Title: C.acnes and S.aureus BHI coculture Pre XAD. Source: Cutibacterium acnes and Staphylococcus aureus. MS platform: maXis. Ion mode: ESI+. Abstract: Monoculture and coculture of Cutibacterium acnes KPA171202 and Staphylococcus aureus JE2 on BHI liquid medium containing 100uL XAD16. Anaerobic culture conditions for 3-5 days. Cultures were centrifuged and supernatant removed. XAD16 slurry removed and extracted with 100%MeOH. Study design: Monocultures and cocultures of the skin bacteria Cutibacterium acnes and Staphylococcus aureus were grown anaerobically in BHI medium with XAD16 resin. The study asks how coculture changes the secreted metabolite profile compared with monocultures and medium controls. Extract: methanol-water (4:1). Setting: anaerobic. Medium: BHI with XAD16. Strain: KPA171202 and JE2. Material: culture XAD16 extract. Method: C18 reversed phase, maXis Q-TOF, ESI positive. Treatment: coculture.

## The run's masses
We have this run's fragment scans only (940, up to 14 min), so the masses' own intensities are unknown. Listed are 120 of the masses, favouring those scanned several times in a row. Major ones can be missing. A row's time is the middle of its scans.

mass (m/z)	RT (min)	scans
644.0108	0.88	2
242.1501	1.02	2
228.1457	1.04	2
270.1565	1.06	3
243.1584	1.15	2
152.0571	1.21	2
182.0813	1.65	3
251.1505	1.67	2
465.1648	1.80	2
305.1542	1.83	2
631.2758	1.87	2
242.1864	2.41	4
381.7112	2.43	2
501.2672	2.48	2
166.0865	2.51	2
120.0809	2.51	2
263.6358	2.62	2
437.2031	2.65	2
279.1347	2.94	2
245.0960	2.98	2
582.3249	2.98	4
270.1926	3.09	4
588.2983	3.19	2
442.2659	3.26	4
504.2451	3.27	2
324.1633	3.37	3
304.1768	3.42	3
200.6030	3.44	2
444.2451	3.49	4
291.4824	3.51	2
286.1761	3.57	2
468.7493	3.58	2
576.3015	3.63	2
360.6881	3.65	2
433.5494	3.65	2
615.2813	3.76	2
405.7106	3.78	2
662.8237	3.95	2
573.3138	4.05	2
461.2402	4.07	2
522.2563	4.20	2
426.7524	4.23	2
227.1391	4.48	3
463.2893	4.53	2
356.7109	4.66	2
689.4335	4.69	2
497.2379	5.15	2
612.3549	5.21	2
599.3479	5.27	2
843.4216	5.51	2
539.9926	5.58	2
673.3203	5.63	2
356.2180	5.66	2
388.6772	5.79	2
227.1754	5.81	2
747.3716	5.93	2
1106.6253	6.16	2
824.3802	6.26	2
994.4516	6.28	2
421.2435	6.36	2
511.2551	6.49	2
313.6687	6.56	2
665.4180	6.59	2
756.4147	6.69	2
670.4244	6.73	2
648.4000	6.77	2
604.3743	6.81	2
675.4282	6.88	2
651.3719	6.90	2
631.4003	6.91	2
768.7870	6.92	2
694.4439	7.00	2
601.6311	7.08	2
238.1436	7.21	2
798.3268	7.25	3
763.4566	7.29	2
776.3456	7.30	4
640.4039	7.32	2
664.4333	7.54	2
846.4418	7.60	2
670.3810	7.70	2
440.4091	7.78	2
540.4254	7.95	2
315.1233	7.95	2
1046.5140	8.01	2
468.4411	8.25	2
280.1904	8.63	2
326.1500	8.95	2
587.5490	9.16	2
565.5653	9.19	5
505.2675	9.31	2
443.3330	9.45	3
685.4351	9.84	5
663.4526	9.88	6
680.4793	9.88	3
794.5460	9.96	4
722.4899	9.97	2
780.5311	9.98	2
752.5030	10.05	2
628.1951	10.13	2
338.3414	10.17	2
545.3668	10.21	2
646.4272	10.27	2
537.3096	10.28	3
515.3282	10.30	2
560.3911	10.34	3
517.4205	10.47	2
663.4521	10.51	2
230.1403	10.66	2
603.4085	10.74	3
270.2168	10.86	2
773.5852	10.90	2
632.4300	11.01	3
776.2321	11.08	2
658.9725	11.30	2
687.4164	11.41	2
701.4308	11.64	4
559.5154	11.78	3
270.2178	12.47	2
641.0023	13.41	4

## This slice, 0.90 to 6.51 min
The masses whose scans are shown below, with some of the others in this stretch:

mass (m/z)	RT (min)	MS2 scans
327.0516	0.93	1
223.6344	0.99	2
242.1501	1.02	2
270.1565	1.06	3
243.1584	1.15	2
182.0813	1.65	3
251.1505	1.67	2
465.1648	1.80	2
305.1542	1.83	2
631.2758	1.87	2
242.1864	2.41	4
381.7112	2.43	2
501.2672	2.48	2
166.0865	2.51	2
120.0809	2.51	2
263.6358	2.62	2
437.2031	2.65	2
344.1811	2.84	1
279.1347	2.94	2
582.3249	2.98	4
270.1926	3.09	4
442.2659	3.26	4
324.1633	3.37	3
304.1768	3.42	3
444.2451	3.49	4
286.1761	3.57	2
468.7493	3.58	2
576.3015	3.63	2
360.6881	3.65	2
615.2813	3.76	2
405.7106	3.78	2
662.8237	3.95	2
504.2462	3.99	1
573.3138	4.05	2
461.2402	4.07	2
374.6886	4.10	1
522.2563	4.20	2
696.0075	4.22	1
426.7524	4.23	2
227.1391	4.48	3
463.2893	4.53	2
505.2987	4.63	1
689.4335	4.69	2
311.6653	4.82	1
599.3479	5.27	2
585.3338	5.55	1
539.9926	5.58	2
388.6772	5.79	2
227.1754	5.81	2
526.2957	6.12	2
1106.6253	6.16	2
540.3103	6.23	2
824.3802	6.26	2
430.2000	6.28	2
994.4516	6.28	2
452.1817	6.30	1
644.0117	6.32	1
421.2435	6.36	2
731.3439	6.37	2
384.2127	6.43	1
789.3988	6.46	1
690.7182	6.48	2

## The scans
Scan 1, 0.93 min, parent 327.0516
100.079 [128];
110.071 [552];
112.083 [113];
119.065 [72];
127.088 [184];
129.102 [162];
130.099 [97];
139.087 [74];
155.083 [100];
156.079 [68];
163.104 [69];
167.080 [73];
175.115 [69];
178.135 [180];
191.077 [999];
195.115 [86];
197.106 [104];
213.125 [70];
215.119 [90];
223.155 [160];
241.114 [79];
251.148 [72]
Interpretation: Small ions: 139.087 C7H11N2O+, 110.071 C5H8N3+. Often a marker: 110.071 (histidine immonium); isomers are possible.

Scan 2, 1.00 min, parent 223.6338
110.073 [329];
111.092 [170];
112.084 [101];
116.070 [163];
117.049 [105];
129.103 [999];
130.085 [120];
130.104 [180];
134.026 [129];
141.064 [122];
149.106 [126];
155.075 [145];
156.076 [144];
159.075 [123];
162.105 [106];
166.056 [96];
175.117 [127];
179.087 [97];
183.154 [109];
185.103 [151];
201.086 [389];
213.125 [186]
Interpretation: Unknown.

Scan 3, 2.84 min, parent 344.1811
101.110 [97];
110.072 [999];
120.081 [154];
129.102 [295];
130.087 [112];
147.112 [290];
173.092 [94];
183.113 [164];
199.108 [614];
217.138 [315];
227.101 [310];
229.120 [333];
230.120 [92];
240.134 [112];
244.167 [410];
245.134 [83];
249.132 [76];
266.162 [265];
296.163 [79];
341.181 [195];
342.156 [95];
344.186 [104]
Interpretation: Likely formula C15H25N3O6 ([M+H]+, ion C15H26N3O6+). (p = 0.89). Class: Carboxylic acids and derivatives.
Peak assignments: 110.072 C5H8N3+; 120.081 C8H10N+; 129.102 C6H13N2O+; 130.087 C6H12NO2+; 147.112 C6H15N2O2+; 173.092 C7H13N2O3+; 183.113 C9H15N2O2+; 199.108 C9H15N2O3+; 229.120 C10H17N2O4+; 240.134 C11H18N3O3+; 266.162 C14H22N2O3+•; 344.186 precursor

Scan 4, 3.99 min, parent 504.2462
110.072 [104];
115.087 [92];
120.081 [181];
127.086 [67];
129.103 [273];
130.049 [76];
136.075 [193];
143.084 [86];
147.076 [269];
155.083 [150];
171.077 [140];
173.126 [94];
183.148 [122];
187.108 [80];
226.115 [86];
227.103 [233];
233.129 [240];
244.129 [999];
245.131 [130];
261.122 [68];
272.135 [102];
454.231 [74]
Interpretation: Likely formula C24H33N5O7 ([M+H]+, ion C24H34N5O7+). (p = 0.87).
Peak assignments: 110.072 C5H8N3+; 115.087 C5H11N2O+; 120.081 C8H10N+; 129.103 C6H13N2O+; 136.075 C8H10NO+; 171.077 C7H11N2O3+; 187.108 C8H15N2O3+; 226.115 C5H16N5O5+; 227.103 C10H15N2O4+; 233.129 C13H17N2O2+; 244.129 C10H18N3O4+; 272.135 C10H18N5O4+; 454.231 C20H32N5O7+
Possible structures for C24H33N5O7 [M+H]+ (probability): NC(=O)CCC(NC(=O)C1CCCN1C(=O)C(Cc1ccc(O)cc1)NC(=O)C1CCCN1)C(=O)O (in silico) (0.18); other (0.82)

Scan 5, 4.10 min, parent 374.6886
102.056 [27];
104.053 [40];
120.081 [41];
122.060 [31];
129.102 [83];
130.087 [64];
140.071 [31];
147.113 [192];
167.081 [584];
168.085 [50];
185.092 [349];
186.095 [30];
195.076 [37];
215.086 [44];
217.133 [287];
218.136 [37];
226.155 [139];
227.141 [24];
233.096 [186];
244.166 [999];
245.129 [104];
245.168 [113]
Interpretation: Small ions: 147.113 C6H15N2O2+, 130.087 C6H12NO2+.

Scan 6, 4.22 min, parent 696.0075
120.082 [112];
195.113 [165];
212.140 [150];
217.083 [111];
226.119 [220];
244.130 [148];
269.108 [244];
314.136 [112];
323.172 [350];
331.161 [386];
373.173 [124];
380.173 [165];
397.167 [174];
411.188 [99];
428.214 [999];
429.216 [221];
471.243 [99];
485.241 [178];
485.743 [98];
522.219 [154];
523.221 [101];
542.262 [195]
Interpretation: Small ions: 120.082 C8H10N+.

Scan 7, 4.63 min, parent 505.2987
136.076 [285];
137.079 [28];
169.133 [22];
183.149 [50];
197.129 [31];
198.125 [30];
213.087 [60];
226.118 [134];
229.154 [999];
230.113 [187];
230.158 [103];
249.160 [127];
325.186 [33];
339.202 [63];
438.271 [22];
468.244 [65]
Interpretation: Likely formula C26H40N4O6 ([M+H]+, ion C26H41N4O6+). (p = 0.89).
Peak assignments: 136.076 C8H10NO+; 183.149 C10H19N2O+; 213.087 C9H13N2O4+; 226.118 C10H16N3O3+; 229.154 C11H21N2O3+; 230.113 C9H16N3O4+; 249.160 C14H21N2O2+; 339.202 C16H27N4O4+

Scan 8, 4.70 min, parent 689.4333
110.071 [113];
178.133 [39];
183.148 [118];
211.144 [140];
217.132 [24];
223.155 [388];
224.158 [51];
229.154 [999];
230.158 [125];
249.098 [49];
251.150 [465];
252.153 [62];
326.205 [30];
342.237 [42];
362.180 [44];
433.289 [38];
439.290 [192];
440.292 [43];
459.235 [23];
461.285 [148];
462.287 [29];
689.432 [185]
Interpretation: Tentatively CC(C)CC(NC(=O)C1CCCN1C(=O)C(CC(C)C)NC(=O)C1CCCN1C(=O)C(CC(C)C)NC(=O)C(N)Cc1cnc[nH]1)C(=O)O or a related isomer (C34H56N8O7, [M+H]+). (p = 0.51).
Peak assignments: 110.071 C5H8N3+; 211.144 C11H19N2O2+; 342.237 C12H32N5O6+; 439.290 C17H39N6O7+; 461.285 C18H37N8O6+; 689.432 precursor
Possible structures for C34H56N8O7 [M+H]+ (probability): CC(C)CC(NC(=O)C1CCCN1C(=O)C(CC(C)C)NC(=O)C1CCCN1C(=O)C(CC(C)C)NC(=O)C(N)Cc1cnc[nH]1)C(=O)O (0.31); CC(C)CC(N)C(=O)NC(Cc1cnc[nH]1)C(=O)NC(CC(C)C)C(=O)N1CCCC1C(=O)NC(CC(C)C)C(=O)N1CCCC1C(=O)O (0.04); other (0.65)

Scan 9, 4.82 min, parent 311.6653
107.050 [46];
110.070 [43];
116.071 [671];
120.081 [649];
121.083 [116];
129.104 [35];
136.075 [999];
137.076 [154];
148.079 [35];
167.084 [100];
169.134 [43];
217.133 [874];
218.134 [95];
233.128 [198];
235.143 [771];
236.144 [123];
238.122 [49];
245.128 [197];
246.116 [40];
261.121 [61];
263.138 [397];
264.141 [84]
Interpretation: Not annotated.

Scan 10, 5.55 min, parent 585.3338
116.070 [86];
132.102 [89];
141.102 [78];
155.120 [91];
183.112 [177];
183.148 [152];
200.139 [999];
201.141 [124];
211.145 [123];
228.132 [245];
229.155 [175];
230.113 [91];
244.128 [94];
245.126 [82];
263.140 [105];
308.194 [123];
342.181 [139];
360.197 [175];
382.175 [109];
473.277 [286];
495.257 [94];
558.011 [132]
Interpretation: Small ions: 132.102 C6H14NO2+, 116.070 C5H10NO2+.

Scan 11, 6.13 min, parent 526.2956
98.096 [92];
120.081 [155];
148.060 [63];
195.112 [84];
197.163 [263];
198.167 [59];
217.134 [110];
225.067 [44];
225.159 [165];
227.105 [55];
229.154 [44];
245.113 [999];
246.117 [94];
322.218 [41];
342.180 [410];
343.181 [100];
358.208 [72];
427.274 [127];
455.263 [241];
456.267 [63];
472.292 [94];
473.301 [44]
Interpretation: Small ions: 120.081 C8H10N+, 98.096 C6H12N+. Often a marker: 120.081 (phenylalanine immonium); isomers are possible.

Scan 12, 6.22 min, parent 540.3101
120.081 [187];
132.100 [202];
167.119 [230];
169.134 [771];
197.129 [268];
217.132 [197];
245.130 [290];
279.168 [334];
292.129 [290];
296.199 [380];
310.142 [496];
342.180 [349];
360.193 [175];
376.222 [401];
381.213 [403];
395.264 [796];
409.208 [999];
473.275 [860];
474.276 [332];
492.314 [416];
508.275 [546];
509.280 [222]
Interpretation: Small ions: 169.134 C9H17N2O+, 167.119 C9H15N2O+, 120.081 C8H10N+. Often a marker: 120.081 (phenylalanine immonium); isomers are possible.

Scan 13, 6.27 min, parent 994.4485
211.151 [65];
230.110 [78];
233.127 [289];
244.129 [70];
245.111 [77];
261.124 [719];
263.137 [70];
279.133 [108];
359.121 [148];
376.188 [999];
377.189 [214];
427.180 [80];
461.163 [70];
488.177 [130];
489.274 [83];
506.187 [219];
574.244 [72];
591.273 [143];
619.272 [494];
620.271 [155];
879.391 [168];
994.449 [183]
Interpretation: Tentative composition C47H64N9O15+. (p = 0.61).
Peak assignments: 233.127 C11H15N5O+•; 244.129 C10H18N3O4+; 261.124 C14H17N2O3+; 263.137 C10H15N8O+; 994.449 precursor

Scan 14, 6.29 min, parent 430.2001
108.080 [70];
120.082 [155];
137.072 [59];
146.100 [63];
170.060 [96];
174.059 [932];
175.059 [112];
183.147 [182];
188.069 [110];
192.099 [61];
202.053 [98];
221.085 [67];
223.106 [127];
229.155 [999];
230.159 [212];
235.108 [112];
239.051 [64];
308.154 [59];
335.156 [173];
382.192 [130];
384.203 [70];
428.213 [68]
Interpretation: Tentative composition C19H32N3O6S+. (p = 0.74). Class: Carboxylic acids and derivatives.
Peak assignments: 108.080 C7H10N+; 120.082 C8H10N+; 146.100 C7H16NS+; 174.059 C7H12NO2S+; 175.059 C11H11S+; 192.099 C6H14N3O4+; 221.085 C9H17O4S+; 229.155 C11H21N2O3+; 235.108 C12H15N2O3+; 308.154 C13H26NO5S+; 335.156 C18H25NO3S+•

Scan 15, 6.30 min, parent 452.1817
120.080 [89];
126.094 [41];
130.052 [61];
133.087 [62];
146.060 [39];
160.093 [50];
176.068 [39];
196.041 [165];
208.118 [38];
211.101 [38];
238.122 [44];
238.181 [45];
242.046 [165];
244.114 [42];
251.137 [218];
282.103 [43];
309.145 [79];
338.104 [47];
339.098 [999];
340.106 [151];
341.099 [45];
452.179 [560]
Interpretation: Small ions: 133.087 C6H13O3+, 120.080 C8H10N+.

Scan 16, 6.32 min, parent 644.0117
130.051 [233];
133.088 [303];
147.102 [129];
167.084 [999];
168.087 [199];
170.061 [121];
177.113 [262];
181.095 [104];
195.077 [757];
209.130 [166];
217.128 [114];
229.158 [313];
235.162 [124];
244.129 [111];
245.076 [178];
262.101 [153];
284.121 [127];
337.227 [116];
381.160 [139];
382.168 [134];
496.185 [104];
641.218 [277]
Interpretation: Small ions: 147.102 C7H15O3+.

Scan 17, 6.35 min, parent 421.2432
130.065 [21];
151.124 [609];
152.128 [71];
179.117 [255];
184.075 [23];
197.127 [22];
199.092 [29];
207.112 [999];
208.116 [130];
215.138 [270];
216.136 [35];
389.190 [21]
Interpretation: Likely formula C21H32N4O5 ([M+H]+, ion C21H33N4O5+). (p = 0.81). Class: Carboxylic acids and derivatives.
Peak assignments: 151.124 C9H15N2+; 207.112 C11H15N2O2+; 215.138 C10H19N2O3+

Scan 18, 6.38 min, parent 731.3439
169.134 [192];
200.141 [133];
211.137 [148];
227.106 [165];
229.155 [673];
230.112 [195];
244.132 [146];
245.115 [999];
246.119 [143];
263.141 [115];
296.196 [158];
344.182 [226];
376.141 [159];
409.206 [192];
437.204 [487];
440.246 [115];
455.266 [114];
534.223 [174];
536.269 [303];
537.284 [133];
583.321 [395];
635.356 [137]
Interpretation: Small ions: 169.134 C9H17N2O+.

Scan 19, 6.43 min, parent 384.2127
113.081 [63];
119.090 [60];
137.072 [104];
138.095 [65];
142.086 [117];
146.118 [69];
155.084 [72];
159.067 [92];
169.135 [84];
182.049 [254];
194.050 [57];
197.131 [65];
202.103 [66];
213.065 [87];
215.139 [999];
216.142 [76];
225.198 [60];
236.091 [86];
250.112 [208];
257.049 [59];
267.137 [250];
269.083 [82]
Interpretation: Tentative composition C18H30N3O6+. (p = 0.89).
Peak assignments: 142.086 C7H12NO2+; 146.118 C7H16NO2+; 215.139 C10H19N2O3+; 236.091 C12H14NO4+; 267.137 C16H17N3O+•

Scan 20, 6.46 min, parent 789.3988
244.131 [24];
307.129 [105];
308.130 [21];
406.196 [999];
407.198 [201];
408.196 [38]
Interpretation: Tentative composition C36H58N6NaO12+. (p = 0.51)

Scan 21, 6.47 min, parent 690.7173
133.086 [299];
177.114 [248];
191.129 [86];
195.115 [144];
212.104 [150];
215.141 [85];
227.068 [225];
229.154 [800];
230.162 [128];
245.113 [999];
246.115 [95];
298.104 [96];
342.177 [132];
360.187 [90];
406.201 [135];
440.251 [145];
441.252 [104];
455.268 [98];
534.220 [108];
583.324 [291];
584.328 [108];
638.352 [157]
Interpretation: Small ions: 133.086 C6H13O3+. Often a marker: 133.086 (polyethylene glycol unit); isomers are possible.

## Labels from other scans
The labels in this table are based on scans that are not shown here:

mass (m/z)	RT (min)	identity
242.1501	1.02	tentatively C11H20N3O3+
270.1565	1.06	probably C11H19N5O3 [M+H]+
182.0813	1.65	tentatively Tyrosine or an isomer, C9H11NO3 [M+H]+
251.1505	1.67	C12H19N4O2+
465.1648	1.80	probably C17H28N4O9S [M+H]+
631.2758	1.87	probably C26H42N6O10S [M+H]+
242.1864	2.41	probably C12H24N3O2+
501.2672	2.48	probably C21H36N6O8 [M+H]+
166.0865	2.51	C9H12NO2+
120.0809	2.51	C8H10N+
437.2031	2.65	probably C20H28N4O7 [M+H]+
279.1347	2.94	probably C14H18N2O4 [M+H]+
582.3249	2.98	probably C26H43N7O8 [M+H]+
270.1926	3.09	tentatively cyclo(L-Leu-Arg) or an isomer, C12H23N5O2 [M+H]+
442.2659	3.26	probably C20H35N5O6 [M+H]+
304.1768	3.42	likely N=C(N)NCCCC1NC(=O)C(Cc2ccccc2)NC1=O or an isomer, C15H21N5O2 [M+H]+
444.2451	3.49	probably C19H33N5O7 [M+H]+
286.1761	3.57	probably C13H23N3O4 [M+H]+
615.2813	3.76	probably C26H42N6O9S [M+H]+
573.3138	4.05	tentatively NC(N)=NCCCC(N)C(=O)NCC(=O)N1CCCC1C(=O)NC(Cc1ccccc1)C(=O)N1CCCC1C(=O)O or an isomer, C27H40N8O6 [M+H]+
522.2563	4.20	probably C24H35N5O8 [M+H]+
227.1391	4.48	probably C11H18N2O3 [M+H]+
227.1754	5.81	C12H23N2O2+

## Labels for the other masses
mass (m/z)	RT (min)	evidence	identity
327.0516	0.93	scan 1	no label
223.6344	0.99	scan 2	no label
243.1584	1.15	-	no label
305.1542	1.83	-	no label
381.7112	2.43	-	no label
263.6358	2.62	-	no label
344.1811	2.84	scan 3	probably C15H25N3O6 [M+H]+
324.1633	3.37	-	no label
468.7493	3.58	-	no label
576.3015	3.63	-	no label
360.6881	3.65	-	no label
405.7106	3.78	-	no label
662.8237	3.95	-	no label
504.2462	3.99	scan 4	probably C24H33N5O7 [M+H]+
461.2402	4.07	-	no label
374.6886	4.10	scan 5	no label
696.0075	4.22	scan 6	no label
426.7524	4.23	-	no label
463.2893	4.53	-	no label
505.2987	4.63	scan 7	probably C26H40N4O6 [M+H]+
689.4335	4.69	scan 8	tentatively CC(C)CC(NC(=O)C1CCCN1C(=O)C(CC(C)C)NC(=O)C1CCCN1C(=O)C(CC(C)C)NC(=O)C(N)Cc1cnc[nH]1)C(=O)O or an isomer, C34H56N8O7 [M+H]+
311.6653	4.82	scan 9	no label
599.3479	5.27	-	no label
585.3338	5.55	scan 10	no label
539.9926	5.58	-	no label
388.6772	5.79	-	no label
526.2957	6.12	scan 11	no label
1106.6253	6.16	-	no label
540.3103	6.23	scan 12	no label
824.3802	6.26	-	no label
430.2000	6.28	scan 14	tentatively C19H32N3O6S+
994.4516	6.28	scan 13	tentatively C47H64N9O15+
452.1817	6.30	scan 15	no label
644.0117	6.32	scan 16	no label
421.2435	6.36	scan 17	probably C21H32N4O5 [M+H]+
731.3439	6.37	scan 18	no label
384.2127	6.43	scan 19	tentatively C18H30N3O6+
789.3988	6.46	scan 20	tentatively C36H58N6NaO12+
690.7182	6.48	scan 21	no label